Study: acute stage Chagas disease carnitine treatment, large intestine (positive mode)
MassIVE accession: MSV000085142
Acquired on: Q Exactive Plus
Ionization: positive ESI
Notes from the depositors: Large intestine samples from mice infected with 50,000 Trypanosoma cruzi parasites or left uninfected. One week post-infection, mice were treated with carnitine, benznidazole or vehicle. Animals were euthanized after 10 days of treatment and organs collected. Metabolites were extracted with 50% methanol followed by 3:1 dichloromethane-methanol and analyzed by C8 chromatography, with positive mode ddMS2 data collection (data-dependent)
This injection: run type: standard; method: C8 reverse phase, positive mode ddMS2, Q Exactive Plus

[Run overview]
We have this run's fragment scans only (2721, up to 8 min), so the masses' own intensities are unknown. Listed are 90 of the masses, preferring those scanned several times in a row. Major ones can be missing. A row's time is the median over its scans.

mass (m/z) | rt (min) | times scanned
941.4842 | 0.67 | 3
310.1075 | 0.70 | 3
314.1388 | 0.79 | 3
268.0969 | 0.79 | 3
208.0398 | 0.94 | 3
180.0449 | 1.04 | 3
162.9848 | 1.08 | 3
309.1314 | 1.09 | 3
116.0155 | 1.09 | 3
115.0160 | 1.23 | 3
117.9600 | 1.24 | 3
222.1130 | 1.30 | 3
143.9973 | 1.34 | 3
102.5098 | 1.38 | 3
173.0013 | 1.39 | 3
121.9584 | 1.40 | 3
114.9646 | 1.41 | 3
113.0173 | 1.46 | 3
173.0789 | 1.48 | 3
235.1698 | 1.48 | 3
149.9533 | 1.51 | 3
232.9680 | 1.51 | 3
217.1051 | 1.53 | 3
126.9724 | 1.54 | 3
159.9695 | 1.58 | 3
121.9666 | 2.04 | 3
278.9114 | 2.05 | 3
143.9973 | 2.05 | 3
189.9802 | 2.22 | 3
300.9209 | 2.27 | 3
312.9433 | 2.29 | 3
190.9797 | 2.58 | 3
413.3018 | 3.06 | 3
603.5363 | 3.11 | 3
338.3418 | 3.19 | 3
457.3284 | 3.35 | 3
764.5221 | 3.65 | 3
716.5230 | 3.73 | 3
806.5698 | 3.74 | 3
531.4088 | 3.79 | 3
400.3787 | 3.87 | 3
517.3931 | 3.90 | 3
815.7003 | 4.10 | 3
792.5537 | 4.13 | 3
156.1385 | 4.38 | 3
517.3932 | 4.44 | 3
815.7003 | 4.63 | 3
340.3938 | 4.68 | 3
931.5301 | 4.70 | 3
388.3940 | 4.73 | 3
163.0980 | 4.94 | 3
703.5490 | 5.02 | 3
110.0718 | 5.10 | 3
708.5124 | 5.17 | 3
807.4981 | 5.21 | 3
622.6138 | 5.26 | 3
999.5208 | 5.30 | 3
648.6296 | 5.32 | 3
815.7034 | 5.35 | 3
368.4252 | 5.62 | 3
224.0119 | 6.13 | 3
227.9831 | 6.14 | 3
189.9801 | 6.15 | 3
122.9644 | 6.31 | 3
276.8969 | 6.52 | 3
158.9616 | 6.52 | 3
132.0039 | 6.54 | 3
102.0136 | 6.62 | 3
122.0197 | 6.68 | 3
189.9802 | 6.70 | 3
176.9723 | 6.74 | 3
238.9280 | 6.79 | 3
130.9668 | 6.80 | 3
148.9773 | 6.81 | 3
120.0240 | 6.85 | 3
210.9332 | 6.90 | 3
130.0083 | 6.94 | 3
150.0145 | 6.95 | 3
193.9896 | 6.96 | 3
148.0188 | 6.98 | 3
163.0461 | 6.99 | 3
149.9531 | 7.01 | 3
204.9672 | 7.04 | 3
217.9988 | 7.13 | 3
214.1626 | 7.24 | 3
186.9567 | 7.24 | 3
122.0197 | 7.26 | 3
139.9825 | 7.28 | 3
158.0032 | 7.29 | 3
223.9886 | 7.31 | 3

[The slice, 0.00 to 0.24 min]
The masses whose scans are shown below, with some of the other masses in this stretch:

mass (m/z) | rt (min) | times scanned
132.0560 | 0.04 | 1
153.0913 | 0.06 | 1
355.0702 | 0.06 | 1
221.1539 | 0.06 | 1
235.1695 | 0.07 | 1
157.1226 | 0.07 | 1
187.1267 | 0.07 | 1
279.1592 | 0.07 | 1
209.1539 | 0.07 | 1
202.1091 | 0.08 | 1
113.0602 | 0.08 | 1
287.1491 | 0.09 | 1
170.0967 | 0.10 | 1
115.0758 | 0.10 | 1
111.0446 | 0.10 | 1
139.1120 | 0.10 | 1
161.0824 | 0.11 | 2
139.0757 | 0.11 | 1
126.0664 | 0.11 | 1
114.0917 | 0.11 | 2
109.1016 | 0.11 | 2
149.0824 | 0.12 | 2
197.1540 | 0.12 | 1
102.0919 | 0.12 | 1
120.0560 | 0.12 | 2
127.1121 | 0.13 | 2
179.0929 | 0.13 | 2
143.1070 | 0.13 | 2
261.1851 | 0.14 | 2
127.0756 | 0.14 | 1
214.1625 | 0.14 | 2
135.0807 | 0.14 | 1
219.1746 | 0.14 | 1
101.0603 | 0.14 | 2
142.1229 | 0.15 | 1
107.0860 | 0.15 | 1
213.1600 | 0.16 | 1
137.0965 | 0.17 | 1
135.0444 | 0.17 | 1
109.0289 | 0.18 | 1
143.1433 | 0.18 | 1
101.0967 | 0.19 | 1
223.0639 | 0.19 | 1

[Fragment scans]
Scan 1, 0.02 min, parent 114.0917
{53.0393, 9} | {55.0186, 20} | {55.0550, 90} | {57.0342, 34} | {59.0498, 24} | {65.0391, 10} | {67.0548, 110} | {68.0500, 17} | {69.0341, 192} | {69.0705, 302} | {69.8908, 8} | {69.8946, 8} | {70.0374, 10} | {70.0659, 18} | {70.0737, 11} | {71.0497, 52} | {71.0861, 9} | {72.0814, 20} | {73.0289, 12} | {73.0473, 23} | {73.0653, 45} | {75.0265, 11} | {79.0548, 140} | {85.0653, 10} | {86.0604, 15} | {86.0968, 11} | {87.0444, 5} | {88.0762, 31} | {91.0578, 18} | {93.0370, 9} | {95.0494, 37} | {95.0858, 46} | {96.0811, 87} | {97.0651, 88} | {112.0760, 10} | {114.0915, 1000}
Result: Composition C6H12NO+; not identified further.
Peaks: 114.0915 = C6H12NO+ precursor; 97.0651 = C6H9O+ (NH3 lost); 96.0811 = C6H10N+ (H2O lost); 88.0762 = C4H10NO+ (C2H2 lost); 86.0604 = C4H8NO+ (C2H4 lost); 79.0548 = C6H7+ (H2O + NH3 lost); 73.0653 = C4H9O+ (C2H3N lost); 72.0814 = C4H10N+ (C2H2O lost); 71.0497 = C4H7O+ (C2H5N lost); 70.0659 = C4H8N+ (C2H4O lost); 69.0705 = C5H9+ (CH3NO lost); 69.0341 = C4H5O+ (C2H7N lost); 68.0500 = C4H6N+ (C2H6O lost); 67.0548 = C5H7+ (CH5NO lost); 59.0498 = C3H7O+ (C3H5N lost); 57.0342 = C3H5O+ (C3H7N lost); 55.0550 = C4H7+ (C2H5NO lost); 55.0186 = C3H3O+ (C3H9N lost)

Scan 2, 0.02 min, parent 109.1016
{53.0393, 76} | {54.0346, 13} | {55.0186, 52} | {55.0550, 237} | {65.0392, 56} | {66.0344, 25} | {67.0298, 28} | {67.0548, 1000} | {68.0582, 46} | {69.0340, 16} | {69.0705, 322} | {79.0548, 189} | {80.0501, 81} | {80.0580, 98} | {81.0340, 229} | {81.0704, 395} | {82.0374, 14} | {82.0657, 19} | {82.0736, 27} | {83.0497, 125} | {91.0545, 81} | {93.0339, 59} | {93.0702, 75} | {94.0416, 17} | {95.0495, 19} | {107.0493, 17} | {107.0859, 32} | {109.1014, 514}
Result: Composition C8H13+; not identified further.
Peaks: 109.1014 = C8H13+ precursor; 93.0702 = C7H9+ (CH4 lost); 81.0704 = C6H9+ (C2H4 lost); 79.0548 = C6H7+ (C2H6 lost); 69.0705 = C5H9+ (C3H4 lost); 67.0548 = C5H7+ (C3H6 lost); 65.0392 = C5H5+ (C3H8 lost); 55.0550 = C4H7+ (C4H6 lost); 53.0393 = C4H5+ (C4H8 lost)

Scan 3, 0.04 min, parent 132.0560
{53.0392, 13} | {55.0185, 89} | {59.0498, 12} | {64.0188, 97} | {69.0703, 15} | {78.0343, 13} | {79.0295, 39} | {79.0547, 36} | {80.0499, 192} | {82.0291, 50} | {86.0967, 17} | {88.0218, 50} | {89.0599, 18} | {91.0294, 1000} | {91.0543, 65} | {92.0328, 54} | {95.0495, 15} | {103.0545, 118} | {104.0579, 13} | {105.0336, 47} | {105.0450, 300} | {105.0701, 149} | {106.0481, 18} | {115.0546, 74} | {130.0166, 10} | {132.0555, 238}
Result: Ion formula probably C7H6N3+. This ion alone may not settle the call.
Peaks: 132.0555 = C7H6N3+ precursor; 105.0450 = C6H5N2+ (HCN lost); 91.0294 = C5H3N2+ (C2H3N lost); 64.0188 = C4H2N+ (C3H4N2 lost)

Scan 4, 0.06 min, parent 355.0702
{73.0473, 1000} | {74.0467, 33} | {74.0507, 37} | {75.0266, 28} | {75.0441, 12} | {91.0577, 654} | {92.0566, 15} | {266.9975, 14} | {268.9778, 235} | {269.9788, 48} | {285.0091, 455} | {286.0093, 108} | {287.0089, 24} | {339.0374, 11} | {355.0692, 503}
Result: Likely siloxane background ion.

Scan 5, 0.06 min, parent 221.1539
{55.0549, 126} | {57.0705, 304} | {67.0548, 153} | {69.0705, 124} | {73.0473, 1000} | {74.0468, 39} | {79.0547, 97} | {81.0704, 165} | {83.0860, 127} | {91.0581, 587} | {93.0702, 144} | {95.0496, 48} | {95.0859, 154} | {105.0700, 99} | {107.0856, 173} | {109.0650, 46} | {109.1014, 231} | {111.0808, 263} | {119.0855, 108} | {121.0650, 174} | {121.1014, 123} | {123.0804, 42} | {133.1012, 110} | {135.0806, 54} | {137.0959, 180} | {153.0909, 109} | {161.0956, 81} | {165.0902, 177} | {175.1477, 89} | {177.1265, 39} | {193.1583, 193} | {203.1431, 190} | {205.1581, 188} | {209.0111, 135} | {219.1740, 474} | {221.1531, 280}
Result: Likely formula C14H20O2 ([M+H]+, ion C14H21O2+).
Peaks: 221.1531 = C14H21O2+ precursor; 203.1431 = C14H19O+ (H2O lost); 193.1583 = C13H21O+ (CO lost); 175.1477 = C13H19+ (CH2O2 lost); 161.0956 = C11H13O+ (C3H8O lost); 153.0909 = C9H13O2+ (C5H8 lost); 137.0959 = C9H13O+ (C5H8O lost); 135.0806 = C9H11O+ (C5H10O lost); 133.1012 = C10H13+ (C4H8O2 lost); 123.0804 = C8H11O+ (C6H10O lost); 121.1014 = C9H13+ (C5H8O2 lost); 121.0650 = C8H9O+ (C6H12O lost); 119.0855 = C9H11+ (C5H10O2 lost); 111.0808 = C7H11O+ (C7H10O lost); 109.1014 = C8H13+ (C6H8O2 lost); 109.0650 = C7H9O+ (C7H12O lost); 107.0856 = C8H11+ (C6H10O2 lost); 105.0700 = C8H9+ (C6H12O2 lost); 95.0859 = C7H11+ (C7H10O2 lost); 95.0496 = C6H7O+ (C8H14O lost); 93.0702 = C7H9+ (C7H12O2 lost); 83.0860 = C6H11+ (C8H10O2 lost); 81.0704 = C6H9+ (C8H12O2 lost); 79.0547 = C6H7+ (C8H14O2 lost); 69.0705 = C5H9+ (C9H12O2 lost); 67.0548 = C5H7+ (C9H14O2 lost); 57.0705 = C4H9+ (C10H12O2 lost); 55.0549 = C4H7+ (C10H14O2 lost)

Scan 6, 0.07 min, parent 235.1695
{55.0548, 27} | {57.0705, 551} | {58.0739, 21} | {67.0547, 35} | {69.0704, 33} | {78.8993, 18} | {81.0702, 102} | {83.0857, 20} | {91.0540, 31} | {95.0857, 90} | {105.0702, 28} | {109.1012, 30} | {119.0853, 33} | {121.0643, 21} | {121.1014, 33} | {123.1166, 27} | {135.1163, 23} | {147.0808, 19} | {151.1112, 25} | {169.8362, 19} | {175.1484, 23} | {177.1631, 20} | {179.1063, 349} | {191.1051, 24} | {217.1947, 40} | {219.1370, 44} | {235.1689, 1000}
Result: Likely 3,5-Ditert-butyl-4-hydroxybenzaldehyde, CC(C)(C)c1cc(C=O)cc(C(C)(C)C)c1O (C15H22O2, [M+H]+).
Peaks: 235.1689 = C15H23O2+ precursor; 179.1063 = C11H15O2+ (piece *c1cc(C=O)cc(C(C)(C)C)c1O); 175.1484 = C13H19+ (C2H4O2 lost); 151.1112 = C10H15O+ (C5H8O lost); 135.1163 = C10H15+ (C5H8O2 lost); 123.1166 = C9H15+ (C6H8O2 lost); 121.1014 = C9H13+ (C6H10O2 lost); 119.0853 = C9H11+ (C6H12O2 lost); 109.1012 = C8H13+ (C7H10O2 lost); 105.0702 = C8H9+ (C7H14O2 lost); 95.0857 = C7H11+ (C8H12O2 lost); 91.0540 = C7H7+ benzyl/tropylium; 81.0702 = C6H9+ (C9H14O2 lost); 69.0704 = C5H9+ (C10H14O2 lost); 67.0547 = C5H7+ (C10H16O2 lost); 57.0705 = C4H9+ (piece *C(C)(C)C); 55.0548 = C4H7+ (C11H16O2 lost)
Possible structures for C15H22O2 [M+H]+ (probability): 80% 3,5-Ditert-butyl-4-hydroxybenzaldehyde, CC(C)(C)c1cc(C=O)cc(C(C)(C)C)c1O; 6% 3,5-Di-tert-butylsalicylaldehyde, CC(C)(C)c1cc(C=O)c(O)c(C(C)(C)C)c1; 14% something else

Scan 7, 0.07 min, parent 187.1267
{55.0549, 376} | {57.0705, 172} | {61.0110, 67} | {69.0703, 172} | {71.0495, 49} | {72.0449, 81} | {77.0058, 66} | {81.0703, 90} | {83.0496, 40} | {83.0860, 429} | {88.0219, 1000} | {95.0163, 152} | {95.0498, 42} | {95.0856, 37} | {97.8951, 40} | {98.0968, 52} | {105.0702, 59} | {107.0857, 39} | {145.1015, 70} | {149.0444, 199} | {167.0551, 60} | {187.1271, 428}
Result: Likely formula C9H18N2S ([M+H]+, ion C9H19N2S+).
Peaks: 187.1271 = C9H19N2S+ precursor; 98.0968 = C6H12N+ (C3H7NS lost); 88.0219 = C3H6NS+ (C6H13N lost); 83.0860 = C6H11+ (C3H8N2S lost); 81.0703 = C6H9+ (C3H10N2S lost); 69.0703 = C5H9+ (C4H10N2S lost); 61.0110 = C2H5S+ (C7H14N2 lost); 57.0705 = C4H9+ (C5H10N2S lost); 55.0549 = C4H7+ (C5H12N2S lost)

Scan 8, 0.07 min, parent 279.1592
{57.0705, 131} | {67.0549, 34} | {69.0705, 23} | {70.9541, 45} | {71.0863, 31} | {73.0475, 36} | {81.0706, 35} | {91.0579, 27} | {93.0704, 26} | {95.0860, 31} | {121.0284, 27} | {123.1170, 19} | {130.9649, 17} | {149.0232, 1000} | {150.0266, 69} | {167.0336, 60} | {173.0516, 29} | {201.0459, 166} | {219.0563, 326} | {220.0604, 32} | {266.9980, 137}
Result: Likely Dibutyl phthalate, CCCCOC(=O)c1ccccc1C(=O)OCCCC or a close isomer (C16H22O4, [M+H]+). Likely class: Benzene and substituted derivatives.
Peaks: 167.0336 = C8H7O4+ (C8H16 lost); 149.0232 = C8H5O3+ (C8H18O lost); 57.0705 = C4H9+

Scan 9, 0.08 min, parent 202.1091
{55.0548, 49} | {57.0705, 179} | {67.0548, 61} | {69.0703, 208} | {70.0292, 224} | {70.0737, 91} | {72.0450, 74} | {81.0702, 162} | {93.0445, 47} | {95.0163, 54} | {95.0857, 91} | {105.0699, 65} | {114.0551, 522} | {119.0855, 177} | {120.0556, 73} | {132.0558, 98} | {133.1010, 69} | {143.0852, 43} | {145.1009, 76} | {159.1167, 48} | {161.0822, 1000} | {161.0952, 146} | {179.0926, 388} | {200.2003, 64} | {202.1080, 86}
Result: Composition C10H12N5+; not identified further.
Peaks: 202.1080 = C10H12N5+ precursor; 161.0952 = C9H11N3+•; 161.0822 = C8H9N4+ (C2H3N lost); 132.0558 = C7H6N3+ (C3H6N2 lost); 120.0556 = C6H6N3+ (C4H6N2 lost); 93.0445 = C5H5N2+ (C5H7N3 lost); 81.0702 = C6H9+ (C4H3N5 lost); 69.0703 = C5H9+ (C5H3N5 lost); 67.0548 = C5H7+ (C5H5N5 lost); 57.0705 = C4H9+ (C6H3N5 lost); 55.0548 = C4H7+ (C6H5N5 lost)

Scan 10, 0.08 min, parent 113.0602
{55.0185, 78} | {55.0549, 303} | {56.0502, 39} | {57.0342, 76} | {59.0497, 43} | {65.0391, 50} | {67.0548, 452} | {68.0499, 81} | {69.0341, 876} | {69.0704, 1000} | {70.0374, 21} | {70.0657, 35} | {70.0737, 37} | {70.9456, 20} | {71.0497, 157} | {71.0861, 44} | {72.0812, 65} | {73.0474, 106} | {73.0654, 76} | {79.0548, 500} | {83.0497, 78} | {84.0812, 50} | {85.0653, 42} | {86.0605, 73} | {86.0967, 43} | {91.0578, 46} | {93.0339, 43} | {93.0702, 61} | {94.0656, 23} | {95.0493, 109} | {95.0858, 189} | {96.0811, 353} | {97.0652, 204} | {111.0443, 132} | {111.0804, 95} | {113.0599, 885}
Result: Ion formula probably C6H9O2+. May be an in-source fragment.
Peaks: 113.0599 = C6H9O2+ precursor; 95.0493 = C6H7O+ (H2O lost); 85.0653 = C5H9O+ (CO lost); 83.0497 = C5H7O+ (CH2O lost); 71.0497 = C4H7O+ (C2H2O lost); 69.0704 = C5H9+ (CO2 lost); 69.0341 = C4H5O+ (C2H4O lost); 67.0548 = C5H7+ (CH2O2 lost); 65.0391 = C5H5+ (CH4O2 lost); 59.0497 = C3H7O+ (C3H2O lost); 57.0342 = C3H5O+ (C3H4O lost); 55.0549 = C4H7+ (C2H2O2 lost); 55.0185 = C3H3O+ (C3H6O lost)

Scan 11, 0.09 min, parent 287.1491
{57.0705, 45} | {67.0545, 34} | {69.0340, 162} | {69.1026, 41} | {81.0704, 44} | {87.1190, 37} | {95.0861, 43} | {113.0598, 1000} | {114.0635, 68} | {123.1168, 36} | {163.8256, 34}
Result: Tentatively C=C(C)C(=O)OCCOCCOCCOC(=O)C(=C)C (C14H22O6, [M+H]+).
Peaks: 113.0598 = C6H9O2+ (C8H14O4 lost); 95.0861 = C7H11+ (C7H12O6 lost); 81.0704 = C6H9+; 69.0340 = C4H5O+; 57.0705 = C4H9+
Possible structures for C14H22O6 [M+H]+ (probability): 67% C=C(C)C(=O)OCCOCCOCCOC(=O)C(=C)C; 33% something else

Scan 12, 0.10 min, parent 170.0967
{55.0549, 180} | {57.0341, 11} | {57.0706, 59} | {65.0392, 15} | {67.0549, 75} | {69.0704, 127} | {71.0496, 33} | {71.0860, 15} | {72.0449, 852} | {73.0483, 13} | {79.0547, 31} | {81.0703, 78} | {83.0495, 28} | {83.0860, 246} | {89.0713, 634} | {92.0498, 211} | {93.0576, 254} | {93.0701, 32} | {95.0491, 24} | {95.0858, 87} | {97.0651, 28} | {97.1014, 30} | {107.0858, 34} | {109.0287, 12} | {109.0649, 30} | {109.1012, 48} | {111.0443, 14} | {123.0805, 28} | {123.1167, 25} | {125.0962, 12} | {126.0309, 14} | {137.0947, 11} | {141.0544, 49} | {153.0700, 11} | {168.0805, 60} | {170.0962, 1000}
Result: Composition C12H12N+; not identified further.

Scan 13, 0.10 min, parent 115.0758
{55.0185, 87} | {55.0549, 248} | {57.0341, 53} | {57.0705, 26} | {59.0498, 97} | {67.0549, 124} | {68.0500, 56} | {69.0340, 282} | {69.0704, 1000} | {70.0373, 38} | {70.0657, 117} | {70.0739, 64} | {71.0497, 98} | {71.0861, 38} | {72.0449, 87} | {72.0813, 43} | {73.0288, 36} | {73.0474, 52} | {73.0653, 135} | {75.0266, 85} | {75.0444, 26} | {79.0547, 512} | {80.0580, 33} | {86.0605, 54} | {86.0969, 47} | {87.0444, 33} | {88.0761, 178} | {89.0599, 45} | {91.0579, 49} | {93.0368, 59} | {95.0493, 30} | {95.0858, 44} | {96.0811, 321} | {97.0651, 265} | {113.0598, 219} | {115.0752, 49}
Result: Precursor loses H2O to 97.0651, 2 H2O to 79.0547, CH2O2 to 69.0704, C2H6O to 69.0340. Fragments with one fitting formula: 113.0598 C6H9O2+, 97.0651 C6H9O+, 86.0605 C4H8NO+, 73.0653 C4H9O+, 72.0449 C3H6NO+, 71.0497 C4H7O+, 70.0657 C4H8N+, 69.0704 C5H9+, 69.0340 C4H5O+, 68.0500 C4H6N+, 67.0549 C5H7+, 59.0498 C3H7O+, 57.0341 C3H5O+, 55.0549 C4H7+, 55.0185 C3H3O+. No formula scored well. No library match.

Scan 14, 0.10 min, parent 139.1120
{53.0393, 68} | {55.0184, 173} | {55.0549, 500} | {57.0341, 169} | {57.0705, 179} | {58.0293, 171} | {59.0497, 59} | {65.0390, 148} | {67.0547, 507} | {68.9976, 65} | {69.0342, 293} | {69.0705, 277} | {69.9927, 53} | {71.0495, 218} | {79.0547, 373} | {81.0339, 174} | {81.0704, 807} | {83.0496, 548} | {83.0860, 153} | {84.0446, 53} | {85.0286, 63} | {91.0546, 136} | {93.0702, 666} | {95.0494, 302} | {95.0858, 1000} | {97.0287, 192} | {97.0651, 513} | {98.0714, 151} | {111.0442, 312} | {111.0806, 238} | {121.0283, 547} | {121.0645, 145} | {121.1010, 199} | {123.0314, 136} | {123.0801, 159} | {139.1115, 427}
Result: Composition C9H15O+; not identified further.
Peaks: 139.1115 = C9H15O+ precursor; 123.0801 = C8H11O+ (CH4 lost); 121.1010 = C9H13+ (H2O lost); 111.0806 = C7H11O+ (C2H4 lost); 97.0651 = C6H9O+ (C3H6 lost); 95.0858 = C7H11+ (C2H4O lost); 95.0494 = C6H7O+ (C3H8 lost); 93.0702 = C7H9+ (C2H6O lost); 91.0546 = C7H7+; 83.0860 = C6H11+ (C3H4O lost); 83.0496 = C5H7O+ (C4H8 lost); 81.0704 = C6H9+ (C3H6O lost); 81.0339 = C5H5O+ (C4H10 lost); 79.0547 = C6H7+ (C3H8O lost); 71.0495 = C4H7O+ (C5H8 lost); 69.0705 = C5H9+ (C4H6O lost); 69.0342 = C4H5O+ (C5H10 lost); 67.0547 = C5H7+ (C4H8O lost); 65.0390 = C5H5+ (C4H10O lost); 59.0497 = C3H7O+ (C6H8 lost); 57.0705 = C4H9+ (C5H6O lost); 57.0341 = C3H5O+ (C6H10 lost); 55.0549 = C4H7+ (C5H8O lost); 55.0184 = C3H3O+ (C6H12 lost); 53.0393 = C4H5+ (C5H10O lost)

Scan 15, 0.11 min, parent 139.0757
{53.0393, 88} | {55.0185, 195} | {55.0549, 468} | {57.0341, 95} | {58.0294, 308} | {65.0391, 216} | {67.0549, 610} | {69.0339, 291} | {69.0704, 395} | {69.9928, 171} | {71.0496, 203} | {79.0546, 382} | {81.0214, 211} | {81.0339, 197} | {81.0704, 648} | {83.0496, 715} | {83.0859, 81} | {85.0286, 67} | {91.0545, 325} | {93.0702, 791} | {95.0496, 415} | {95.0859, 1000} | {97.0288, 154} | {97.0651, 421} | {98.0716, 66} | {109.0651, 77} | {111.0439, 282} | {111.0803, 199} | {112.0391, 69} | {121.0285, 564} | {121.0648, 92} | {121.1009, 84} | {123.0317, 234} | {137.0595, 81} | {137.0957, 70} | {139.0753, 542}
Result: Composition C8H11O2+; not identified further.
Peaks: 139.0753 = C8H11O2+ precursor; 121.0648 = C8H9O+ (H2O lost); 111.0803 = C7H11O+ (CO lost); 111.0439 = C6H7O2+ (C2H4 lost); 109.0651 = C7H9O+ (CH2O lost); 97.0651 = C6H9O+ (C2H2O lost); 97.0288 = C5H5O2+ (C3H6 lost); 95.0859 = C7H11+ (CO2 lost); 95.0496 = C6H7O+ (C2H4O lost); 93.0702 = C7H9+ (CH2O2 lost); 91.0545 = C7H7+ (CH4O2 lost); 85.0286 = C4H5O2+ (C4H6 lost); 83.0859 = C6H11+ (C2O2 lost); 83.0496 = C5H7O+ (C3H4O lost); 81.0704 = C6H9+ (C2H2O2 lost); 81.0339 = C5H5O+ (C3H6O lost); 79.0546 = C6H7+ (C2H4O2 lost); 71.0496 = C4H7O+ (C4H4O lost); 69.0704 = C5H9+ (C3H2O2 lost); 69.0339 = C4H5O+ (C4H6O lost); 67.0549 = C5H7+ (C3H4O2 lost); 65.0391 = C5H5+ (C3H6O2 lost); 57.0341 = C3H5O+ (C5H6O lost); 55.0549 = C4H7+ (C4H4O2 lost); 55.0185 = C3H3O+ (C5H8O lost); 53.0393 = C4H5+ (C4H6O2 lost)

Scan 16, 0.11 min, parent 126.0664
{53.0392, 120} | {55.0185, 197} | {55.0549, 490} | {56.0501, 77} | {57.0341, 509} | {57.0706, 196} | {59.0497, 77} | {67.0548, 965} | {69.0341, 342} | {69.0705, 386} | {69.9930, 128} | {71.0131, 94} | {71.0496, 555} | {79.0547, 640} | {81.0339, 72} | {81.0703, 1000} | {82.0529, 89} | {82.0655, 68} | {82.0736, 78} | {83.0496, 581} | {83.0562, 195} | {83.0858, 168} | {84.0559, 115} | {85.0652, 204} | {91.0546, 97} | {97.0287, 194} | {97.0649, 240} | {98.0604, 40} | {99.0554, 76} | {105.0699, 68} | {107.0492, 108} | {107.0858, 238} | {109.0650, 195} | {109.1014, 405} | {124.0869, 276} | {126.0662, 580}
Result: Ion formula probably C5H8N3O+. This spectrum alone may not be enough to confirm it.

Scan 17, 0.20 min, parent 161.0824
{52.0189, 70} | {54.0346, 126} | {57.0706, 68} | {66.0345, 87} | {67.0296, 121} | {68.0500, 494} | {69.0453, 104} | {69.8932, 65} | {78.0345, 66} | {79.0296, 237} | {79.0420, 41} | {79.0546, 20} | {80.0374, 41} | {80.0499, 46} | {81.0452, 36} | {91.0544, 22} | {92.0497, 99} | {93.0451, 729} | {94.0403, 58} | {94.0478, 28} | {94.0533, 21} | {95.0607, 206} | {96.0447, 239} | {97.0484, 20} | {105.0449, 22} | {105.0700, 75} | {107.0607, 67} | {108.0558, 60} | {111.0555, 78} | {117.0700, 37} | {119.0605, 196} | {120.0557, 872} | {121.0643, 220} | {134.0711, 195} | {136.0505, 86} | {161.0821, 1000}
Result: Composition C8H9N4+; not identified further.
Peaks: 161.0821 = C8H9N4+ precursor; 134.0711 = C7H8N3+ (HCN lost); 121.0643 = C6H7N3+•; 120.0557 = C6H6N3+ (C2H3N lost); 119.0605 = C7H7N2+ (CH2N2 lost); 108.0558 = C5H6N3+ (C3H3N lost); 107.0607 = C6H7N2+ (C2H2N2 lost); 95.0607 = C5H7N2+ (C3H2N2 lost); 94.0403 = C4H4N3+ (C4H5N lost); 93.0451 = C5H5N2+ (C3H4N2 lost); 92.0497 = C6H6N+ (C2H3N3 lost); 81.0452 = C4H5N2+ (C4H4N2 lost); 80.0499 = C5H6N+ (C3H3N3 lost); 79.0296 = C4H3N2+ (C4H6N2 lost); 78.0345 = C5H4N+ (C3H5N3 lost); 69.0453 = C3H5N2+ (C5H4N2 lost); 68.0500 = C4H6N+ (C4H3N3 lost); 67.0296 = C3H3N2+ (C5H6N2 lost); 66.0345 = C4H4N+ (C4H5N3 lost); 54.0346 = C3H4N+ (C5H5N3 lost); 52.0189 = C3H2N+ (C5H7N3 lost)

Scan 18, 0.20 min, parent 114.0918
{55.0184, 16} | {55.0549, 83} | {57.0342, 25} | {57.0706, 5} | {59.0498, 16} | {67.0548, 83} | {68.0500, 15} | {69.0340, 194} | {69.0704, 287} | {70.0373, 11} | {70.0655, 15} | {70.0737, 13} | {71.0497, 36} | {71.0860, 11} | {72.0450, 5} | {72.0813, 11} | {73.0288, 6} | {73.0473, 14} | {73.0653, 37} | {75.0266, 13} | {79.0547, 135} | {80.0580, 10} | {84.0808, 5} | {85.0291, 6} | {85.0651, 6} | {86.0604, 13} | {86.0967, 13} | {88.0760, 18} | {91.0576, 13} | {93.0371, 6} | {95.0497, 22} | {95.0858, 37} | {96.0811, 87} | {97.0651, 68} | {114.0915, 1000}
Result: Composition C6H12NO+; not identified further.
Peaks: 114.0915 = C6H12NO+ precursor; 97.0651 = C6H9O+ (NH3 lost); 96.0811 = C6H10N+ (H2O lost); 88.0760 = C4H10NO+ (C2H2 lost); 86.0967 = C5H12N+ (CO lost); 86.0604 = C4H8NO+ (C2H4 lost); 79.0547 = C6H7+ (H2O + NH3 lost); 73.0653 = C4H9O+ (C2H3N lost); 71.0497 = C4H7O+ (C2H5N lost); 70.0655 = C4H8N+ (C2H4O lost); 69.0704 = C5H9+ (CH3NO lost); 69.0340 = C4H5O+ (C2H7N lost); 68.0500 = C4H6N+ (C2H6O lost); 67.0548 = C5H7+ (CH5NO lost); 59.0498 = C3H7O+ (C3H5N lost); 57.0342 = C3H5O+ (C3H7N lost); 55.0549 = C4H7+ (C2H5NO lost); 55.0184 = C3H3O+ (C3H9N lost)

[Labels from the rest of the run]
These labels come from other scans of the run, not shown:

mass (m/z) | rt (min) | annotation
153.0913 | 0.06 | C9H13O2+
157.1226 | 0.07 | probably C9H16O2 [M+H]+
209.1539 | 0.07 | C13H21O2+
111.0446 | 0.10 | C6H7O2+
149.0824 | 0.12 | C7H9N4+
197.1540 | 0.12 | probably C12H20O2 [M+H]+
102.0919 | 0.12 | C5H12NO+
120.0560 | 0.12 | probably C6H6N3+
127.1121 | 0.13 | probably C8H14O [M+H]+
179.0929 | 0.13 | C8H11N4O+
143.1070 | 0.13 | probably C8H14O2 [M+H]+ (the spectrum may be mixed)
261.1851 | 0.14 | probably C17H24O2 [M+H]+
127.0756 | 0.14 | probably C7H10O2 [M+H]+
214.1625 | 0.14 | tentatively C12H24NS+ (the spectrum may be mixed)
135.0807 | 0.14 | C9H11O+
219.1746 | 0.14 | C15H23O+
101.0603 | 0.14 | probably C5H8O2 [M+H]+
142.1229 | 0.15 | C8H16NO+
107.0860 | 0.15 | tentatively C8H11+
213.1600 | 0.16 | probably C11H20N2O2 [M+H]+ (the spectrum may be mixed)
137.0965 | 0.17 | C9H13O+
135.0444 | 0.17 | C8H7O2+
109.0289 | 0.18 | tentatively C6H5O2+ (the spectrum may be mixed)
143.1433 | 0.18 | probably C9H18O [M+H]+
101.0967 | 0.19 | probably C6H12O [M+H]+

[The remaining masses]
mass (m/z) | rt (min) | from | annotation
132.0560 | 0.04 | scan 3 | tentatively C7H6N3+
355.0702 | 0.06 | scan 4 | probably a siloxane background ion
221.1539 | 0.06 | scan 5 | probably C14H20O2 [M+H]+
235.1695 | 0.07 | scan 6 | likely 3,5-Ditert-butyl-4-hydroxybenzaldehyde, C15H22O2 [M+H]+, usually a lab contaminant
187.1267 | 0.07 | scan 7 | probably C9H18N2S [M+H]+
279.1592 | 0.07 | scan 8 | likely Dibutyl phthalate or an isomer, C16H22O4 [M+H]+, usually a lab contaminant
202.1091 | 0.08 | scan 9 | C10H12N5+
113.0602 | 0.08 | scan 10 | tentatively C6H9O2+
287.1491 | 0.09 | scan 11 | tentatively C=C(C)C(=O)OCCOCCOCCOC(=O)C(=C)C, C14H22O6 [M+H]+, usually a lab contaminant
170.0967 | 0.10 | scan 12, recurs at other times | probably C12H12N+ (perhaps background, or a peak's tail)
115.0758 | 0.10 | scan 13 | unlabelled
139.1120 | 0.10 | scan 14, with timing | probably [M+H-H2O]+ of the molecule that gives 157.1226 (C9H16O2)
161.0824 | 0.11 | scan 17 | C8H9N4+
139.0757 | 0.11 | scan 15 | C8H11O2+
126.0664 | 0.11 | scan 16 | tentatively C5H8N3O+
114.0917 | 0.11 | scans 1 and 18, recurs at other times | C6H12NO+ (perhaps background, or a peak's tail)
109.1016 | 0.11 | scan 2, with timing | probably [M+H-H2O]+ of the molecule that gives 127.1121 (C8H14O)
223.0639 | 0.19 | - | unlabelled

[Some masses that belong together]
- At 0.07 min, 2 masses probably come from one molecule, C9H16O2: 157.1226 [M+H]+ and 139.1120 [M+H-H2O]+.
- At 0.13 min, 2 masses probably come from one molecule, C8H14O: 127.1121 [M+H]+ and 109.1016 [M+H-H2O]+.